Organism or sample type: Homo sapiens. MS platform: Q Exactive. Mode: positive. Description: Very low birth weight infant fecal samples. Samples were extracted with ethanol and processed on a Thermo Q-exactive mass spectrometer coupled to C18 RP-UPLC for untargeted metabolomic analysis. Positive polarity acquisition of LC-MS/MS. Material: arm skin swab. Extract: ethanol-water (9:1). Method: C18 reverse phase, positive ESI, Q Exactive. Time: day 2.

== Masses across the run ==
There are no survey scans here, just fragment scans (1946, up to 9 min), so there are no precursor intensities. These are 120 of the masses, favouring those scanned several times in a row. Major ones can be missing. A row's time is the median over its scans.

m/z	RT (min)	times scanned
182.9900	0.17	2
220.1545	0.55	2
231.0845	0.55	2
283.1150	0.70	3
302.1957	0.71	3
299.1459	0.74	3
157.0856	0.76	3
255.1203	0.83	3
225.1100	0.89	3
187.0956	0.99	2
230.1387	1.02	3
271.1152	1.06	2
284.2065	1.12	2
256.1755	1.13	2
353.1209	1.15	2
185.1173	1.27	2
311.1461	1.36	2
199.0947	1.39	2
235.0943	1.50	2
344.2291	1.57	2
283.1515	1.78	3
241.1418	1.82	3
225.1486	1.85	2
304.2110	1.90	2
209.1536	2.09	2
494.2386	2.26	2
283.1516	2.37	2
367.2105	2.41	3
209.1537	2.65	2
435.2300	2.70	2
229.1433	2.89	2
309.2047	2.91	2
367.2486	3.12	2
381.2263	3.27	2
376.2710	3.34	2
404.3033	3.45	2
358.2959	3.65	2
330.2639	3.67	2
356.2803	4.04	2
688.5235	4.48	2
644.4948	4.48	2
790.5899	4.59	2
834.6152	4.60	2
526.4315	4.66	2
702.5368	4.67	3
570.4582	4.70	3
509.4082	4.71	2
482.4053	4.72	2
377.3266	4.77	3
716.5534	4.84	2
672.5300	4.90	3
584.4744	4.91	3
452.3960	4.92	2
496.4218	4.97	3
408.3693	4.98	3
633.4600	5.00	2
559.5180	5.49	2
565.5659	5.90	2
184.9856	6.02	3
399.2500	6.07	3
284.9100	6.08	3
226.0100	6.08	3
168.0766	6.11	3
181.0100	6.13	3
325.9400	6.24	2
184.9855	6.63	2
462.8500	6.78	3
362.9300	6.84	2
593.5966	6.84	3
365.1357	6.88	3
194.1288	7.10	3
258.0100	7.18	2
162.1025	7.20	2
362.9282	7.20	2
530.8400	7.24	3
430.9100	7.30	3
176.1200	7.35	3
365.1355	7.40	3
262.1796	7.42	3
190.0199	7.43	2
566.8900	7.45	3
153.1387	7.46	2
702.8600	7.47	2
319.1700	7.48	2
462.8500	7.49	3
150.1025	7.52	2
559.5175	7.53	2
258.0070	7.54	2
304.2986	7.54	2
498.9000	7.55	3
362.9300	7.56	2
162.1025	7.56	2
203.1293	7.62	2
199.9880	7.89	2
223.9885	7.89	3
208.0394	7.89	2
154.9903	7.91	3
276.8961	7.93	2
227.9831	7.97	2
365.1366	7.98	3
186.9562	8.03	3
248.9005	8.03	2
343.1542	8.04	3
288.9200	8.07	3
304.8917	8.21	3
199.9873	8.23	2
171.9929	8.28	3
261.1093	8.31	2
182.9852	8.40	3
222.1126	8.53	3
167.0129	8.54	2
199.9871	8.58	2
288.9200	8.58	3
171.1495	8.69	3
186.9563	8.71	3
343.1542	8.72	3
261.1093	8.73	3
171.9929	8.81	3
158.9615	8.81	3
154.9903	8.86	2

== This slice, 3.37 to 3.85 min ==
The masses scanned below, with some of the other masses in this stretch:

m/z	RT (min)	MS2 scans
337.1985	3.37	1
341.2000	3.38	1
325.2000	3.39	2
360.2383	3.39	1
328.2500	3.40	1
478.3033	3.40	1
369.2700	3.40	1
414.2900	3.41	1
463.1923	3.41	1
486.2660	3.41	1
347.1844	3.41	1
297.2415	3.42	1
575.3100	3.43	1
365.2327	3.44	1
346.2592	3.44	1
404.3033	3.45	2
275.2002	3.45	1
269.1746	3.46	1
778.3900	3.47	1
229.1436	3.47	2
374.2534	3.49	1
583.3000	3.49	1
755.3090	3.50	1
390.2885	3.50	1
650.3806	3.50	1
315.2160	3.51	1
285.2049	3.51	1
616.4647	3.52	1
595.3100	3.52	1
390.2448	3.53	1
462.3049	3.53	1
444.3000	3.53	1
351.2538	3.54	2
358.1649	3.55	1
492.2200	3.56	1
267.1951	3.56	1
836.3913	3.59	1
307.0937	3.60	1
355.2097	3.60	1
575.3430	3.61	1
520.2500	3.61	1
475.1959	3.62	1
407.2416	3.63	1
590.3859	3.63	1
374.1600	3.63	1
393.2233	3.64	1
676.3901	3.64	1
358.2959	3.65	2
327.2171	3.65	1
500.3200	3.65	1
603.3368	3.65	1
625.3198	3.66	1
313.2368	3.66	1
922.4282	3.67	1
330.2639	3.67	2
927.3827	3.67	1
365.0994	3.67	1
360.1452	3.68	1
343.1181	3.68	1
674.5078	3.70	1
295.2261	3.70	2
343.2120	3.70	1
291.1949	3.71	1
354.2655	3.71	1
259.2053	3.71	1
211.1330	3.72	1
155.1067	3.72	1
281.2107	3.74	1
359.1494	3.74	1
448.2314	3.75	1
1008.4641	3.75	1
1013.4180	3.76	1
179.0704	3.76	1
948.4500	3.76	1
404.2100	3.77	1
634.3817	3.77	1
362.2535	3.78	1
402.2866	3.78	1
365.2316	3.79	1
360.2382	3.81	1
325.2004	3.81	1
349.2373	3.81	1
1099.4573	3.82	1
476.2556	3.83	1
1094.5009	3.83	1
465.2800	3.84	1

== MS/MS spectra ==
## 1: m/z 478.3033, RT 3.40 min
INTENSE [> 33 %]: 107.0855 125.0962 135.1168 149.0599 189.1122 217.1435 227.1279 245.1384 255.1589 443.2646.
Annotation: Tentative composition C23H44NO9+.
Peaks:
- 107.0855 = C8H11+
- 125.0962 = C8H13O+
- 135.1168 = C10H15+
- 149.0599 = C9H9O2+
- 189.1122 = C9H17O4+
- 217.1435 = C11H21O4+
- 227.1279 = C12H19O4+
- 245.1384 = C12H21O5+
- 255.1589 = C14H23O4+
- 443.2646 = C23H39O8+

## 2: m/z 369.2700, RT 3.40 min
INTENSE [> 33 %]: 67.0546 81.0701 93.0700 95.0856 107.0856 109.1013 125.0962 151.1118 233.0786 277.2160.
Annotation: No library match. No confident formula. Fragments with one fitting formula: 109.1013 C8H13+, 107.0856 C8H11+, 95.0856 C7H11+, 93.0700 C7H9+, 81.0701 C6H9+, 67.0546 C5H7+.

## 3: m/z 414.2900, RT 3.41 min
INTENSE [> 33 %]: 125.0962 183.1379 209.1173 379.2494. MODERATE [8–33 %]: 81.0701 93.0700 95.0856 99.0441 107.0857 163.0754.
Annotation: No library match. No confident formula. Fragments with one fitting formula: 107.0857 C8H11+, 95.0856 C7H11+, 93.0700 C7H9+, 81.0701 C6H9+.

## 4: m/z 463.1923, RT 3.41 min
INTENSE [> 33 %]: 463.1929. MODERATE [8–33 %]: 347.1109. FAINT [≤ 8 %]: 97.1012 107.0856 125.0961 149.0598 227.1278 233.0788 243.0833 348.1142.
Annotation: Tentative composition C22H32NaO9+. This scan alone may not settle the call.
Peaks:
- 97.1012 = C7H13+
- 107.0856 = C8H11+
- 125.0961 = C8H13O+
- 149.0598 = C9H9O2+
- 227.1278 = C12H19O4+
- 233.0788 = C11H14NaO4+
- 243.0833 = C9H16NaO6+
- 347.1109 = C16H20NaO7+
- 463.1929 = precursor

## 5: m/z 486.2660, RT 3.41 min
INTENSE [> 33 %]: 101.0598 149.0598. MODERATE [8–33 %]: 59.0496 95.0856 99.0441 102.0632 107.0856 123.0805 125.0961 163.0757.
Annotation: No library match. Ranked ion formulas (unconfirmed): C31H36NO4+, score 0.09. Fragments with one fitting formula: 107.0856 C8H11+, 95.0856 C7H11+, 59.0496 C3H7O+.

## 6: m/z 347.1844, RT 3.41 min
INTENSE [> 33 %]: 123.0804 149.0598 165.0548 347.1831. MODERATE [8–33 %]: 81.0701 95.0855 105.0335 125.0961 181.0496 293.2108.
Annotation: Ion formula C20H27O5+; adduct and structure open. Possibly formed in the source.
Peaks:
- 81.0701 = C6H9+
- 95.0855 = C7H11+
- 105.0335 = C7H5O+
- 123.0804 = C8H11O+
- 125.0961 = C8H13O+
- 149.0598 = C9H9O2+
- 165.0548 = C9H9O3+
- 181.0496 = C9H9O4+
- 347.1831 = precursor

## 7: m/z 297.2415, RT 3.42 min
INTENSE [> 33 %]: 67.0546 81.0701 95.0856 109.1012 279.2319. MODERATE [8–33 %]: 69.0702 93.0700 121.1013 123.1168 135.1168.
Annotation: Ion formula C18H33O3+; adduct and structure open. This scan alone may not settle the call.
Peaks:
- 67.0546 = C5H7+
- 69.0702 = C5H9+
- 81.0701 = C6H9+
- 93.0700 = C7H9+
- 95.0856 = C7H11+
- 109.1012 = C8H13+
- 121.1013 = C9H13+
- 123.1168 = C9H15+
- 135.1168 = C10H15+
- 279.2319 = C18H31O2+

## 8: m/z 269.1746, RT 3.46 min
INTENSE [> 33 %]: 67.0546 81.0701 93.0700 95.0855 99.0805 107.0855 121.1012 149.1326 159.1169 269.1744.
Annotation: Ion formula C15H25O4+; adduct and structure open.
Peaks:
- 67.0546 = C5H7+
- 81.0701 = C6H9+
- 93.0700 = C7H9+
- 95.0855 = C7H11+
- 99.0805 = C6H11O+
- 107.0855 = C8H11+
- 121.1012 = C9H13+
- 149.1326 = C11H17+
- 159.1169 = C12H15+
- 269.1744 = precursor

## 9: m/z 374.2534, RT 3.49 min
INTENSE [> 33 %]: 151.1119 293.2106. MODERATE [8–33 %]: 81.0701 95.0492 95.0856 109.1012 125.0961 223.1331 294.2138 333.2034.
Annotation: Ion C19H36NO6+, likely [M+NH4]+ of C19H32O6; structure open.
Peaks:
- 81.0701 = C6H9+
- 95.0492 = C6H7O+
- 95.0856 = C7H11+
- 109.1012 = C8H13+
- 125.0961 = C8H13O+
- 151.1119 = C10H15O+
- 293.2106 = C18H29O3+

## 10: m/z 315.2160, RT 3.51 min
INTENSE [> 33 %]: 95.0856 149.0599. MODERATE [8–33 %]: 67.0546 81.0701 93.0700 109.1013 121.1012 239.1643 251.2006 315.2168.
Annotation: Ion C17H31O5+, likely [M+H]+ of C17H30O5; structure open.
Peaks:
- 67.0546 = C5H7+
- 81.0701 = C6H9+
- 93.0700 = C7H9+
- 95.0856 = C7H11+
- 109.1013 = C8H13+
- 121.1012 = C9H13+
- 149.0599 = C9H9O2+
- 239.1643 = C14H23O3+
- 251.2006 = C16H27O2+
- 315.2168 = precursor

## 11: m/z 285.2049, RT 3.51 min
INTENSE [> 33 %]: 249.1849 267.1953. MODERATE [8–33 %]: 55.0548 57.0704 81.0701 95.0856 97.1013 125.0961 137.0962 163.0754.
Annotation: Ion C16H29O4+, likely [M+H]+ of C16H28O4; structure open.
Peaks:
- 55.0548 = C4H7+
- 57.0704 = C4H9+
- 81.0701 = C6H9+
- 95.0856 = C7H11+
- 97.1013 = C7H13+
- 125.0961 = C8H13O+
- 137.0962 = C9H13O+
- 249.1849 = C16H25O2+
- 267.1953 = C16H27O3+

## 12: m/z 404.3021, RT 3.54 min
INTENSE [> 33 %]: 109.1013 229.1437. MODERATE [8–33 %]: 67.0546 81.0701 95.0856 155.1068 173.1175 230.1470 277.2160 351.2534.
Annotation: Ion C21H42NO6+, likely [M+NH4]+ of C21H38O6; structure open.
Peaks:
- 67.0546 = C5H7+
- 81.0701 = C6H9+
- 95.0856 = C7H11+
- 109.1013 = C8H13+
- 155.1068 = C9H15O2+
- 173.1175 = C9H17O3+
- 229.1437 = C12H21O4+
- 277.2160 = C18H29O2+
- 351.2534 = C21H35O4+

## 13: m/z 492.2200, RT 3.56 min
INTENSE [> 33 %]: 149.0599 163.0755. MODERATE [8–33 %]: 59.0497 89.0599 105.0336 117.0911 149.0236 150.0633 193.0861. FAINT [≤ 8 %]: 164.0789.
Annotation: Ion C25H34NO9+, likely [M+NH4]+ of C25H30O9; structure open. Class: Benzene and substituted derivatives.
Peaks:
- 59.0497 = C3H7O+
- 89.0599 = C4H9O2+
- 105.0336 = C7H5O+
- 117.0911 = C6H13O2+
- 149.0236 = C8H5O3+
- 149.0599 = C9H9O2+
- 163.0755 = C10H11O2+
- 193.0861 = C11H13O3+

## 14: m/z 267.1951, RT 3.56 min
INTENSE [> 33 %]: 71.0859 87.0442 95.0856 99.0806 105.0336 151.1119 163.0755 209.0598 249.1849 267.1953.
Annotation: Appears at about the same time as scan 11, and together they fit one molecule, C16H28O4, as [M+H]+ there and [M+H-H2O]+ here. That would make the ion C16H27O3+.
Peaks:
- 71.0859 = C5H11+
- 87.0442 = C4H7O2+
- 95.0856 = C7H11+
- 99.0806 = C6H11O+
- 105.0336 = C7H5O+
- 151.1119 = C10H15O+
- 249.1849 = C16H25O2+
- 267.1953 = precursor

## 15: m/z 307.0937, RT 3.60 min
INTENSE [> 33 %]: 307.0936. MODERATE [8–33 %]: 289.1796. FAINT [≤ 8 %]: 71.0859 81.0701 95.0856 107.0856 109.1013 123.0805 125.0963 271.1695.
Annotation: Ion C17H16NaO4+, likely [M+Na]+ of C17H16O4; structure open.
Peaks:
- 71.0859 = C5H11+
- 81.0701 = C6H9+
- 95.0856 = C7H11+
- 107.0856 = C8H11+
- 123.0805 = C8H11O+
- 307.0936 = precursor

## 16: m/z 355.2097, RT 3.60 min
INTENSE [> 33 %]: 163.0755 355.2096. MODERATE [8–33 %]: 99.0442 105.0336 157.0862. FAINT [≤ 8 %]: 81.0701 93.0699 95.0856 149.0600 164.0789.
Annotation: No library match. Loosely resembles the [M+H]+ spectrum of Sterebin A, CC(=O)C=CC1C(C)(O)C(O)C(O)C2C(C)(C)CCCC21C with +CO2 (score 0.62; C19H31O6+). Ranked ion formulas (unconfirmed): C19H31O6+, score 0.21. Fragments with one fitting formula: 95.0856 C7H11+, 93.0699 C7H9+, 81.0701 C6H9+.

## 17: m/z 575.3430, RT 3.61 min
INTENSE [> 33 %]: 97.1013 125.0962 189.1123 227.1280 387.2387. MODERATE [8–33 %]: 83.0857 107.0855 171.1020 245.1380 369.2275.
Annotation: Tentative composition C29H51O11+.
Peaks:
- 83.0857 = C6H11+
- 97.1013 = C7H13+
- 107.0855 = C8H11+
- 125.0962 = C8H13O+
- 171.1020 = C9H15O3+
- 189.1123 = C9H17O4+
- 227.1280 = C12H19O4+
- 245.1380 = C12H21O5+
- 369.2275 = C20H33O6+
- 387.2387 = C20H35O7+

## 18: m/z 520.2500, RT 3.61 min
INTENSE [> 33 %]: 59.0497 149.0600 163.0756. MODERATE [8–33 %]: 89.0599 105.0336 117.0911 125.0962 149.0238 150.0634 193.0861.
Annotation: Tentative composition C27H38NO9+.
Peaks:
- 59.0497 = C3H7O+
- 89.0599 = C4H9O2+
- 105.0336 = C7H5O+
- 117.0911 = C6H13O2+
- 125.0962 = C8H13O+
- 149.0238 = C8H5O3+
- 149.0600 = C9H9O2+
- 163.0756 = C10H11O2+
- 193.0861 = C11H13O3+

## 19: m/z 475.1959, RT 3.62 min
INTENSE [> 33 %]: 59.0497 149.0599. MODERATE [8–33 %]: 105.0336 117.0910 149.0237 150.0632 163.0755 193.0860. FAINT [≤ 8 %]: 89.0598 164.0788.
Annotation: Elutes with scan 13, and the two masses fit one molecule, C25H30O9, as [M+NH4]+ there and [M+H]+ here. [M+H]+ of C25H30O9; a weak lead is O=C(OCCOCCOCCOCCOCCOC(=O)c1ccccc1)C(=O)c1ccccc1 or something close to it.
Peaks:
- 59.0497 = C3H7O+
- 89.0598 = C4H9O2+
- 105.0336 = C7H5O+
- 117.0910 = C6H13O2+
- 149.0237 = C8H5O3+
- 149.0599 = C9H9O2+
- 163.0755 = C10H11O2+
- 193.0860 = C11H13O3+
Chance of each structure for C25H30O9 [M+H]+:
- 0.16 O=C(OCCOCCOCCOCCOCCOC(=O)c1ccccc1)C(=O)c1ccccc1
- 0.84 other

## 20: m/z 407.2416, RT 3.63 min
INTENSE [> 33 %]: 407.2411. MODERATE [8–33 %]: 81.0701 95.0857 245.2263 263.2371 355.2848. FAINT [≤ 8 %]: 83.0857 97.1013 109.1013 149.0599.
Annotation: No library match. No confident formula. Fragments with one fitting formula: 109.1013 C8H13+, 97.1013 C7H13+, 95.0857 C7H11+, 83.0857 C6H11+, 81.0701 C6H9+.

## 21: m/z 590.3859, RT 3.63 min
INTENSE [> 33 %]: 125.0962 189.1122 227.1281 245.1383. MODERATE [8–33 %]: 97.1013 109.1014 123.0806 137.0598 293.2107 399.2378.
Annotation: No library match. No confident formula. Fragments with one fitting formula: 109.1014 C8H13+, 97.1013 C7H13+.

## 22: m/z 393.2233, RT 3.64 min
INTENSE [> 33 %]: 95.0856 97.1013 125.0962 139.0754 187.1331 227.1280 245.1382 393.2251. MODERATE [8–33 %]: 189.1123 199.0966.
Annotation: Tentative composition C20H34NaO6+. Another ion of the same compound would help confirm this.
Peaks:
- 95.0856 = C7H11+
- 97.1013 = C7H13+
- 125.0962 = C8H13O+
- 139.0754 = C8H11O2+
- 187.1331 = C10H19O3+
- 189.1123 = C9H17O4+
- 199.0966 = C10H15O4+
- 227.1280 = C12H19O4+
- 245.1382 = C12H21O5+
- 393.2251 = precursor

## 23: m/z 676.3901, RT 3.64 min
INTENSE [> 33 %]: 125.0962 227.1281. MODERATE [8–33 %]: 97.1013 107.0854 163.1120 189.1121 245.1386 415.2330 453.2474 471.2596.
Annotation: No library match. Ranked ion formulas (unconfirmed): C33H58NO13+, score 0.37. Fragments with one fitting formula: 107.0854 C8H11+, 97.1013 C7H13+.

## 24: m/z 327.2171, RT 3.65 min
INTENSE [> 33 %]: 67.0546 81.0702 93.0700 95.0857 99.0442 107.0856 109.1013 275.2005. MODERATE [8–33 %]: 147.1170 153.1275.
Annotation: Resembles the [M+H]+ spectrum of FA 18:3;O (m/z 295.2268); the precursor differs by +O2. 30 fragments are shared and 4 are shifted. Formula C18H30O5, [M+H]+. The link is tentative.
Peaks:
- 67.0546 = C5H7+
- 81.0702 = C6H9+
- 93.0700 = C7H9+
- 95.0857 = C7H11+
- 99.0442 = C5H7O2+
- 107.0856 = C8H11+
- 109.1013 = C8H13+
- 147.1170 = C11H15+
- 153.1275 = C10H17O+

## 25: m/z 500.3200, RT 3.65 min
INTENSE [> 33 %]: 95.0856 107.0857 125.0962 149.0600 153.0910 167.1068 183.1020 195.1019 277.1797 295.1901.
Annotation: Ion C26H46NO8+, likely [M+NH4]+ of C26H42O8; structure open. This scan alone may not settle the call.
Peaks:
- 95.0856 = C7H11+
- 107.0857 = C8H11+
- 125.0962 = C8H13O+
- 149.0600 = C9H9O2+
- 153.0910 = C9H13O2+
- 167.1068 = C10H15O2+
- 183.1020 = C10H15O3+
- 195.1019 = C11H15O3+
- 277.1797 = C17H25O3+
- 295.1901 = C17H27O4+

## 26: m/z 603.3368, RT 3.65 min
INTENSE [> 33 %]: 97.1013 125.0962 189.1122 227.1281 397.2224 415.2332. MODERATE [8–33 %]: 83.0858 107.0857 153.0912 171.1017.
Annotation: Tentative composition C30H51O12+.
Peaks:
- 83.0858 = C6H11+
- 97.1013 = C7H13+
- 107.0857 = C8H11+
- 125.0962 = C8H13O+
- 153.0912 = C9H13O2+
- 171.1017 = C9H15O3+
- 189.1122 = C9H17O4+
- 227.1281 = C12H19O4+
- 397.2224 = C21H33O7+
- 415.2332 = C21H35O8+

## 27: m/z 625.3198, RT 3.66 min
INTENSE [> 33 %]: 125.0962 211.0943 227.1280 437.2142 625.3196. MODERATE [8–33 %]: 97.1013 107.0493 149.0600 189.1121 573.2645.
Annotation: Tentative composition C30H50NaO12+.
Peaks:
- 97.1013 = C7H13+
- 107.0493 = C7H7O+
- 125.0962 = C8H13O+
- 149.0600 = C9H9O2+
- 189.1121 = C9H17O4+
- 211.0943 = C9H16NaO4+
- 227.1280 = C12H19O4+
- 437.2142 = C21H34NaO8+
- 625.3196 = precursor

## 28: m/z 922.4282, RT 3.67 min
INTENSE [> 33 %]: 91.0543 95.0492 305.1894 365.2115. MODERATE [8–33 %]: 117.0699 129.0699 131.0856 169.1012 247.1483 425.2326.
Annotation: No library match. No confident formula. Fragments with one fitting formula: 169.1012 C13H13+, 131.0856 C10H11+, 129.0699 C10H9+, 117.0699 C9H9+, 91.0543 C7H7+. Possible markers: 91.0543 (benzyl or tropylium).

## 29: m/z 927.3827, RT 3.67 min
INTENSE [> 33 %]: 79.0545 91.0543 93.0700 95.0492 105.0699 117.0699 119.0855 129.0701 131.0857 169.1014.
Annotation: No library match. No confident formula. Fragments with one fitting formula: 169.1014 C13H13+, 131.0857 C10H11+, 129.0701 C10H9+, 119.0855 C9H11+, 117.0699 C9H9+, 105.0699 C8H9+, 93.0700 C7H9+, 91.0543 C7H7+, 79.0545 C6H7+. Possible markers: 91.0543 (benzyl or tropylium).

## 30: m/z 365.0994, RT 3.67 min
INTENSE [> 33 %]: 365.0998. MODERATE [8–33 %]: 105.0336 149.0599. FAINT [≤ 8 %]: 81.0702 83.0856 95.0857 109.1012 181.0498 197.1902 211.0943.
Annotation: Tentative composition C19H18NaO6+.
Peaks:
- 81.0702 = C6H9+
- 83.0856 = C6H11+
- 95.0857 = C7H11+
- 105.0336 = C7H5O+
- 109.1012 = C8H13+
- 149.0599 = C9H9O2+
- 181.0498 = C9H9O4+
- 365.0998 = precursor
Chance of each structure for C19H18O6 [M+Na]+:
- 0.16 2-[2-(2-oxo-2-phenylacetyl)oxyethoxy]ethyl benzoate, O=C(OCCOCCOC(=O)c1ccccc1)C(=O)c1ccccc1
- 0.84 other

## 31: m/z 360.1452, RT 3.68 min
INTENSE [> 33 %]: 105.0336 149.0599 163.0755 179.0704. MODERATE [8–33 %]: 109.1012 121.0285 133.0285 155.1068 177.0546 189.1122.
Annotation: Ion C19H22NO6+, likely [M+NH4]+ of C19H18O6; structure open.
Peaks:
- 105.0336 = C7H5O+
- 109.1012 = C8H13+
- 121.0285 = C7H5O2+
- 133.0285 = C8H5O2+
- 149.0599 = C9H9O2+
- 155.1068 = C9H15O2+
- 163.0755 = C10H11O2+
- 177.0546 = C10H9O3+
- 179.0704 = C10H11O3+
- 189.1122 = C9H17O4+
Chance of each structure for C19H18O6 [M+NH4]+:
- 0.13 2-[2-(2-oxo-2-phenylacetyl)oxyethoxy]ethyl benzoate, O=C(OCCOCCOC(=O)c1ccccc1)C(=O)c1ccccc1
- 0.87 other

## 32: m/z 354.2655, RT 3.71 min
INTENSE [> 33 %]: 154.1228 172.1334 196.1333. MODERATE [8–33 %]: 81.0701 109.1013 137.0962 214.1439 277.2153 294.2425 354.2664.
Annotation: Ion formula C20H36NO4+; adduct and structure open.
Peaks:
- 81.0701 = C6H9+
- 109.1013 = C8H13+
- 137.0962 = C9H13O+
- 154.1228 = C9H16NO+
- 172.1334 = C9H18NO2+
- 196.1333 = C11H18NO2+
- 214.1439 = C11H20NO3+
- 277.2153 = C18H29O2+
- 294.2425 = C18H32NO2+
- 354.2664 = precursor

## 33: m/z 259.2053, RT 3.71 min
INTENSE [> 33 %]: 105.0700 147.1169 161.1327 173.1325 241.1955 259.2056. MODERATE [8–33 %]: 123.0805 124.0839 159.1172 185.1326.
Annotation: Ion formula C18H27O+; adduct and structure open. Class: Fatty Acyls.
Peaks:
- 105.0700 = C8H9+
- 123.0805 = C8H11O+
- 147.1169 = C11H15+
- 159.1172 = C12H15+
- 161.1327 = C12H17+
- 173.1325 = C13H17+
- 185.1326 = C14H17+
- 241.1955 = C18H25+
- 259.2056 = precursor

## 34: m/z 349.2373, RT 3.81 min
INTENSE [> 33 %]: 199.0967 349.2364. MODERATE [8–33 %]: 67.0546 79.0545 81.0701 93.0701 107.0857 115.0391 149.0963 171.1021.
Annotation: Ion formula C21H33O4+; adduct and structure open.
Peaks:
- 67.0546 = C5H7+
- 79.0545 = C6H7+
- 81.0701 = C6H9+
- 93.0701 = C7H9+
- 107.0857 = C8H11+
- 115.0391 = C5H7O3+
- 149.0963 = C10H13O+
- 171.1021 = C9H15O3+
- 199.0967 = C10H15O4+
- 349.2364 = precursor

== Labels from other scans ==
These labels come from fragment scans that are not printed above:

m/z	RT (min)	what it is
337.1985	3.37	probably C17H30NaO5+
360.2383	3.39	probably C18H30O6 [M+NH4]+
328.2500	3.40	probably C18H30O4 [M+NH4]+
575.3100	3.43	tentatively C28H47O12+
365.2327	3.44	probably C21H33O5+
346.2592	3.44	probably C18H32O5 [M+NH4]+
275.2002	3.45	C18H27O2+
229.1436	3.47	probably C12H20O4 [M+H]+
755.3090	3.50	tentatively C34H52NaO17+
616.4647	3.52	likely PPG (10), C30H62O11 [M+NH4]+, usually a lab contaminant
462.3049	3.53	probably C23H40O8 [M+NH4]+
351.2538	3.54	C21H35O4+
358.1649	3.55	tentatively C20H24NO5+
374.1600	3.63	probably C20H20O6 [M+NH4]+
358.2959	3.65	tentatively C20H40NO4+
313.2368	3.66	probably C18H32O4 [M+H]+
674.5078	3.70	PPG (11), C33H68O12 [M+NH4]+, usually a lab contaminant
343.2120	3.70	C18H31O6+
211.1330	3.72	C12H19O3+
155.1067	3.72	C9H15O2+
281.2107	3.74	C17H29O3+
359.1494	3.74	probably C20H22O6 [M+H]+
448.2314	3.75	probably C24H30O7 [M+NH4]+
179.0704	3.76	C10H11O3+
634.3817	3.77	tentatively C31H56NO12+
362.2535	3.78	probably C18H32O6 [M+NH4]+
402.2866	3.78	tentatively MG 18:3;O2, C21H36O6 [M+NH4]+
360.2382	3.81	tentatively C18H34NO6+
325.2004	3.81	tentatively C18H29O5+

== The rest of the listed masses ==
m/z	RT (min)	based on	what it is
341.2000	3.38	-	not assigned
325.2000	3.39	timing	probably [M+H-H2O]+ of the molecule that gives 360.2383 (C18H30O6)
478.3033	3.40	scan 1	tentatively C23H44NO9+
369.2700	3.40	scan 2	not assigned
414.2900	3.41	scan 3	not assigned
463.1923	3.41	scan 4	tentatively C22H32NaO9+
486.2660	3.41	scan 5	not assigned
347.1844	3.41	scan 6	probably C20H27O5+
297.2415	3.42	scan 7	probably C18H33O3+
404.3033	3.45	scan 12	probably C21H38O6 [M+NH4]+
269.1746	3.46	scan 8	C15H25O4+
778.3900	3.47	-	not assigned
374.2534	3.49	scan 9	probably C19H32O6 [M+NH4]+
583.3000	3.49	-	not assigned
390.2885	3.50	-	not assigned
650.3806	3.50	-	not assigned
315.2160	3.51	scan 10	probably C17H30O5 [M+H]+
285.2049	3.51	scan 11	probably C16H28O4 [M+H]+
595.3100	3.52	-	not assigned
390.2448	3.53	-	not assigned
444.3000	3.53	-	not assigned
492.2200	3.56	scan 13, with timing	probably [M+NH4]+ of the molecule that gives 475.1959 (C25H30O9), usually a lab contaminant
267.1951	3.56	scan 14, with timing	probably [M+H-H2O]+ of the molecule that gives 285.2049 (C16H28O4)
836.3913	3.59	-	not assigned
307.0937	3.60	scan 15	probably C17H16O4 [M+Na]+
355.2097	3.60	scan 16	not assigned
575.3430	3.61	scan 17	tentatively C29H51O11+
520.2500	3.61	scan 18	tentatively C27H38NO9+
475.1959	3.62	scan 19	tentatively O=C(OCCOCCOCCOCCOCCOC(=O)c1ccccc1)C(=O)c1ccccc1 or an isomer, C25H30O9 [M+H]+, usually a lab contaminant
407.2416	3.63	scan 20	not assigned
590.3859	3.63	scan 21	not assigned
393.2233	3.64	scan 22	tentatively C20H34NaO6+
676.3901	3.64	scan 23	not assigned
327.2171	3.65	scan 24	probably C18H30O5 [M+H]+
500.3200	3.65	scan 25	probably C26H42O8 [M+NH4]+
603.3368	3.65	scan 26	tentatively C30H51O12+
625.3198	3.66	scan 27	tentatively C30H50NaO12+
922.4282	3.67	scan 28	not assigned
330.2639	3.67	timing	probably [M+NH4]+ of the molecule that gives 313.2368 (C18H32O4)
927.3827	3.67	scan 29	not assigned
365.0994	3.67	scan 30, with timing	probably [M+Na]+ of the molecule that gives 360.1452 (C19H18O6)
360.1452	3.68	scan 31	probably C19H18O6 [M+NH4]+
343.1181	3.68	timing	probably [M+H]+ of the molecule that gives 360.1452 (C19H18O6)
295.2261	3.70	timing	probably [M+H-H2O]+ of the molecule that gives 313.2368 (C18H32O4)
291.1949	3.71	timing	probably [M+H-2H2O]+ of the molecule that gives 327.2171 (C18H30O5)
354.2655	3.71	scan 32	C20H36NO4+
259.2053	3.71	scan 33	C18H27O+
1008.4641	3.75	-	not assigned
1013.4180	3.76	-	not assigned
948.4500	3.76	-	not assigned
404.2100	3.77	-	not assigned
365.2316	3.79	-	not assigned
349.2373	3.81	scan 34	C21H33O4+
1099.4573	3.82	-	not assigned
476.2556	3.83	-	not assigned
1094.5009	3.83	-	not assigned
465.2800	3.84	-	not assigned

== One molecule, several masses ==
- At 3.39 min, 2 masses probably come from one molecule, C18H30O6: 360.2383 [M+NH4]+ and 325.2000 [M+H-H2O]+.
- At 3.51 min, 2 masses probably come from one molecule, C16H28O4: 285.2049 [M+H]+ and 267.1951 [M+H-H2O]+.
- At 3.62 min, 2 masses probably come from one molecule, tentatively O=C(OCCOCCOCCOCCOCCOC(=O)c1ccccc1)C(=O)c1ccccc1 or an isomer (C25H30O9), usually a lab contaminant: 475.1959 [M+H]+ and 492.2200 [M+NH4]+.
- At 3.65 min, 2 masses probably come from one molecule, C18H30O5: 327.2171 [M+H]+ and 291.1949 [M+H-2H2O]+.
- At 3.66 min, 3 masses probably come from one molecule, C18H32O4: 313.2368 [M+H]+, 330.2639 [M+NH4]+ and 295.2261 [M+H-H2O]+.
- At 3.68 min, 3 masses probably come from one molecule, C19H18O6: 360.1452 [M+NH4]+, 343.1181 [M+H]+ and 365.0994 [M+Na]+.